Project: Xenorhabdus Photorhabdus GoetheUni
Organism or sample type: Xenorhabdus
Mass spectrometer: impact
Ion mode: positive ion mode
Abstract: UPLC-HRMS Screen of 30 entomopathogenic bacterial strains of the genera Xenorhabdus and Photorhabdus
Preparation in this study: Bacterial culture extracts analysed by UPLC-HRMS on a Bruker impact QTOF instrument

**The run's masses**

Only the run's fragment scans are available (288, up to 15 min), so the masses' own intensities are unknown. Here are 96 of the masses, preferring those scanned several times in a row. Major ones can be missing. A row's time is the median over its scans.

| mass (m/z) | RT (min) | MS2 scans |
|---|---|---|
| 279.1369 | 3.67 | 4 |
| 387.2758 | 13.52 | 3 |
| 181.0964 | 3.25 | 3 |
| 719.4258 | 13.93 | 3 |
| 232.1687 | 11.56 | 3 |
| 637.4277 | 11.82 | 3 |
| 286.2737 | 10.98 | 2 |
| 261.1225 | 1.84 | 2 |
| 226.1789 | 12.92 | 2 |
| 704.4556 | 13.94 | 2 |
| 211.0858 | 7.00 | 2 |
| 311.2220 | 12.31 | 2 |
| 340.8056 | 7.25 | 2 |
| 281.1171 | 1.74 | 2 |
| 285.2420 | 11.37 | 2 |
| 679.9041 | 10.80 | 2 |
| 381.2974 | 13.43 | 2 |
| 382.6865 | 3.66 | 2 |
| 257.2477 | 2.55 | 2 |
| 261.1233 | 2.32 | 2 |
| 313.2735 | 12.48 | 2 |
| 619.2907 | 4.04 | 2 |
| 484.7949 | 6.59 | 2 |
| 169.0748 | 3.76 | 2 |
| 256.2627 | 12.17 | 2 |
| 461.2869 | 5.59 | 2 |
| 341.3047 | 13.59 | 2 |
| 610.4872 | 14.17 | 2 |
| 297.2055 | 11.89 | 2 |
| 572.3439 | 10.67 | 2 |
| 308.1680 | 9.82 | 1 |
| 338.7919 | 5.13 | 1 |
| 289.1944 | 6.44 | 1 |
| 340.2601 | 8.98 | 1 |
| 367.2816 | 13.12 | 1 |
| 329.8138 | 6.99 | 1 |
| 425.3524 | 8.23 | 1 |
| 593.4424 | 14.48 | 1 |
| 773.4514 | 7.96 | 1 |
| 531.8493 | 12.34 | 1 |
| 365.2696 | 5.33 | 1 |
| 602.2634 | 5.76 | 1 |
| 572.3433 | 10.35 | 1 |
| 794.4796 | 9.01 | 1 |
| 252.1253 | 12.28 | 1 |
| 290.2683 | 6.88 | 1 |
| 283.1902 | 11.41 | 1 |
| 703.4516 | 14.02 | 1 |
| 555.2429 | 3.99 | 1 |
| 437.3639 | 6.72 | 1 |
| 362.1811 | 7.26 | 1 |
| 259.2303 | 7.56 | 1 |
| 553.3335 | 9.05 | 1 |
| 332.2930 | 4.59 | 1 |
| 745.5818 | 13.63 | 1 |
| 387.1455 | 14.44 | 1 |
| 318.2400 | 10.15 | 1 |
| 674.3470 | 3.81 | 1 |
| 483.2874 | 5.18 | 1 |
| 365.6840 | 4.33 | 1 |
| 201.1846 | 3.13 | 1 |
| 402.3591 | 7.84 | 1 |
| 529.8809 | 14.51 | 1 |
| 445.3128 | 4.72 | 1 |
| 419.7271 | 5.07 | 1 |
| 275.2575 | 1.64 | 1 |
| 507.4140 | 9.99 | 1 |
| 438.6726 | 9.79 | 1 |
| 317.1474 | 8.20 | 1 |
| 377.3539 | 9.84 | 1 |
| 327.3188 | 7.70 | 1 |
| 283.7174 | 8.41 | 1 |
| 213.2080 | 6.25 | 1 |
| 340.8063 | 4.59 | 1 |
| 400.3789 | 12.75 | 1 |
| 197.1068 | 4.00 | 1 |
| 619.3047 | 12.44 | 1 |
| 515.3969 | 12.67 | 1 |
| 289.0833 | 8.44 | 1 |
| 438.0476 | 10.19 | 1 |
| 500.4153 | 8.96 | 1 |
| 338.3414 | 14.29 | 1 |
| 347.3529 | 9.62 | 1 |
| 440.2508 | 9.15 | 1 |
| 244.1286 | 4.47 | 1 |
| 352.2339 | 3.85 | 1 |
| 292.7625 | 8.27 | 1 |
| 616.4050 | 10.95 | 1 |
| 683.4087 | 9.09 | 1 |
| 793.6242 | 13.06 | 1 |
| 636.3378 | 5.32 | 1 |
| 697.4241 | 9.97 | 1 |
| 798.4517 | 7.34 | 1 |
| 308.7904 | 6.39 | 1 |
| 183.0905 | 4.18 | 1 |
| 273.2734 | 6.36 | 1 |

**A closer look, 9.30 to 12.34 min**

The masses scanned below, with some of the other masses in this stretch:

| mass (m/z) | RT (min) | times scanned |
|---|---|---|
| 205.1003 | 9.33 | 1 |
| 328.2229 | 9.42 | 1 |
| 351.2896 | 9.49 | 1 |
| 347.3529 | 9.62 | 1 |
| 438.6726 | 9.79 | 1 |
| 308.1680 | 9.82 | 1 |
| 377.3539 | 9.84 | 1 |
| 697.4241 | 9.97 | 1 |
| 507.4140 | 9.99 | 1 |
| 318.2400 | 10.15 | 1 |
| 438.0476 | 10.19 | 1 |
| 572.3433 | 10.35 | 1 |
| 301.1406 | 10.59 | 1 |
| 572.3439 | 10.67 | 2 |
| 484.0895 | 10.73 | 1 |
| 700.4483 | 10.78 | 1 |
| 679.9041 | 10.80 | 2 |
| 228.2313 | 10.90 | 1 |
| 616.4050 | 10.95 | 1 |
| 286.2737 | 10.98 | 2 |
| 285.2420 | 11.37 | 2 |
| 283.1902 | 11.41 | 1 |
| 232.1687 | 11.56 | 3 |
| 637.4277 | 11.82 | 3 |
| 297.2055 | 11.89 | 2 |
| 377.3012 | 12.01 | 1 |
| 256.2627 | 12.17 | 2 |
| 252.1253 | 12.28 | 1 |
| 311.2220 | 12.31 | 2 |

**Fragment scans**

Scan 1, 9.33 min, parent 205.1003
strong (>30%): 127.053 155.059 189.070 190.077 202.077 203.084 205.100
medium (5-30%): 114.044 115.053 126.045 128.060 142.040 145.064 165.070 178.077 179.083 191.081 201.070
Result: Best ion formula, uncertain: C16H13+.

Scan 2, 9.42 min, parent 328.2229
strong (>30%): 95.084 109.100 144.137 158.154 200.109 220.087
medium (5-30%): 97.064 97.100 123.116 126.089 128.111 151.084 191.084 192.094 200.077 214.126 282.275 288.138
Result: Best ion formula, uncertain: C16H30N3O4+. This spectrum alone may not be enough to confirm it.
Fragment ions:
- 95.084 C7H11+
- 97.064 C6H9O+
- 97.100 C7H13+
- 109.100 C8H13+
- 123.116 C9H15+
- 126.089 C7H12NO+
- 144.137 C8H18NO+
- 151.084 C8H11N2O+
- 158.154 C9H20NO+

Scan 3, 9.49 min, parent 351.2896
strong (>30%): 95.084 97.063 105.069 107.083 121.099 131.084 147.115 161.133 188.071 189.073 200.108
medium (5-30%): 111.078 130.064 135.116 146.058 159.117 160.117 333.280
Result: Best ion formula, uncertain: C22H39O3+. This spectrum alone may not be enough to confirm it.
Fragment ions:
- 95.084 C7H11+
- 97.063 C6H9O+
- 105.069 C8H9+
- 107.083 C8H11+
- 111.078 C7H11O+
- 121.099 C9H13+
- 131.084 C10H11+
- 135.116 C10H15+
- 147.115 C11H15+
- 159.117 C12H15+

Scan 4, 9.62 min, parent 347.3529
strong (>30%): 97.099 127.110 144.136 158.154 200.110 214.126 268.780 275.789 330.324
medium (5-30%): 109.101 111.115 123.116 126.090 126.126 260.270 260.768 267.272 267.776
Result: Precursor loses NH3 to 330.324. Small ions: 126.126 C8H16N+, 111.115 C8H15+, 109.101 C8H13+, 97.099 C7H13+. No confident formula. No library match.

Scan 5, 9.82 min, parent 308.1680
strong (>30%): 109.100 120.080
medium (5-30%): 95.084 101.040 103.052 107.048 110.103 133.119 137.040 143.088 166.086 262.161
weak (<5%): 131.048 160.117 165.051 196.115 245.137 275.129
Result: Candidate ion formulas, none certain: C17H26NO2S+, score 0.29. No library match.

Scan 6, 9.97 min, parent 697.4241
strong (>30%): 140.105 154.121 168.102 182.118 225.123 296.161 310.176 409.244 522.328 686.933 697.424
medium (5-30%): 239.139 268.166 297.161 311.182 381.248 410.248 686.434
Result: Candidate ion formulas, none certain: C43H57N2O6+, score 0.09. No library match.

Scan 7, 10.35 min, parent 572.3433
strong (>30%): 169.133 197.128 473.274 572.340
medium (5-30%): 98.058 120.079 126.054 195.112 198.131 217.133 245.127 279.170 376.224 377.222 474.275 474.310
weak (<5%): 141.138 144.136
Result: Tentatively CC(C)CC(NC(=O)C(Cc1ccccc1)NC(=O)C1CCCN1C(=O)C1CCCN1C(=O)C(N)C(C)C)C(=O)O or a related isomer (C30H45N5O6, [M+H]+).
Fragment ions:
- 98.058 C5H8NO+
- 120.079 C8H10N+
- 126.054 C6H8NO2+
- 141.138 C8H17N2+
- 144.136 C8H18NO+
- 169.133 C9H17N2O+
- 195.112 C10H15N2O2+
- 197.128 C10H17N2O2+
- 217.133 C13H17N2O+
- 245.127 C14H17N2O2+
- 376.224 C25H30NO2+
- 473.274 C25H37N4O5+ (loss of C5H9NO)
- 572.340 C30H46N5O6+ precursor

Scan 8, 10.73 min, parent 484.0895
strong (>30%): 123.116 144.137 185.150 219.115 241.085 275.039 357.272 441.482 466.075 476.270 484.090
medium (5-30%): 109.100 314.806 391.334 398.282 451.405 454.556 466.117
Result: Precursor loses H2O to 466.075. Small ions: 123.116 C9H15+. Candidate ion formulas, none certain: C20H22NO11S+, score 0.41. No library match.

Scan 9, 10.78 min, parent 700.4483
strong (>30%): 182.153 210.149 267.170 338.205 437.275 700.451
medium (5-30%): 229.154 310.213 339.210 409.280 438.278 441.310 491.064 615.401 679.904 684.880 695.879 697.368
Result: Candidate ion formulas, none certain: C33H66NO14+, score 0.11. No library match.

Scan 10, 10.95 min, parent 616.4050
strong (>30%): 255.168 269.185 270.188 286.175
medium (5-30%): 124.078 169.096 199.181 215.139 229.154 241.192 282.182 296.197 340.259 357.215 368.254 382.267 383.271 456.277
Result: No confident formula. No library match.

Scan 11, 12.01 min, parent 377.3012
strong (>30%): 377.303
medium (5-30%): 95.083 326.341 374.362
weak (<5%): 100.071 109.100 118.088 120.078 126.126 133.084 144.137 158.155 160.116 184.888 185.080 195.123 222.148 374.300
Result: Small ions: 126.126 C8H16N+. No confident formula. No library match.

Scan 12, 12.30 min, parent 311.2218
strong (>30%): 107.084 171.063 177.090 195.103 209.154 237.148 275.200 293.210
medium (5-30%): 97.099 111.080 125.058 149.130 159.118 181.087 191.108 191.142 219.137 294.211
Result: Best ion formula, uncertain: C18H31O4+.
Fragment ions:
- 97.099 C7H13+
- 107.084 C8H11+
- 111.080 C7H11O+
- 125.058 C7H9O2+
- 149.130 C11H17+
- 171.063 C8H11O4+
- 191.142 C13H19O+
- 209.154 C13H21O2+
- 237.148 C14H21O3+ (loss of C4H10O)
- 275.200 C18H27O2+ (loss of 2 H2O)
- 293.210 C18H29O3+ (loss of H2O)

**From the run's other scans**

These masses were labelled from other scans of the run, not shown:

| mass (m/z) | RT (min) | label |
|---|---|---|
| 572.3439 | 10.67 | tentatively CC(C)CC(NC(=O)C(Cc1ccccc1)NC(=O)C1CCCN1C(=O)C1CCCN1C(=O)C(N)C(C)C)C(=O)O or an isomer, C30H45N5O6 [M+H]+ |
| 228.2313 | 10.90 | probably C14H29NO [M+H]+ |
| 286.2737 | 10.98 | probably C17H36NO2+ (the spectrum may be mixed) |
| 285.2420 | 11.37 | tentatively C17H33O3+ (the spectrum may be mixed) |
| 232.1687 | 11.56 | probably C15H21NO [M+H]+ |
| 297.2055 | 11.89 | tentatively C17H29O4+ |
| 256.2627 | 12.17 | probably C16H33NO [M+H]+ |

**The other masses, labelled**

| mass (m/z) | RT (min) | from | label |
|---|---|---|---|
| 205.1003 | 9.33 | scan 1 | tentatively C16H13+ |
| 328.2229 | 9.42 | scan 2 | tentatively C16H30N3O4+ |
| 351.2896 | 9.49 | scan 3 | tentatively C22H39O3+ |
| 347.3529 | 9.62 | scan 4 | unassigned |
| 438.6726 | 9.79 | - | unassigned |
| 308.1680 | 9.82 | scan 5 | unassigned |
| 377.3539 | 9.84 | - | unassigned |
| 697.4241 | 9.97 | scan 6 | unassigned |
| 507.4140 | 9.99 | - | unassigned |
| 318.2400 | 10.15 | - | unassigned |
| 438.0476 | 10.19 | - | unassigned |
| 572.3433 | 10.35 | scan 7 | tentatively CC(C)CC(NC(=O)C(Cc1ccccc1)NC(=O)C1CCCN1C(=O)C1CCCN1C(=O)C(N)C(C)C)C(=O)O or an isomer, C30H45N5O6 [M+H]+ |
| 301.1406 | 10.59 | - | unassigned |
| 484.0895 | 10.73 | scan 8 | unassigned |
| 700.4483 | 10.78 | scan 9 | unassigned |
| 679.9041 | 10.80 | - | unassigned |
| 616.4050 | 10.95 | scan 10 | unassigned |
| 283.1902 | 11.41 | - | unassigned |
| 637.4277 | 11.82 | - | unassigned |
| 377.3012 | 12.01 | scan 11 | unassigned |
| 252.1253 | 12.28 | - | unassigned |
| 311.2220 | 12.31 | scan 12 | tentatively C18H31O4+ |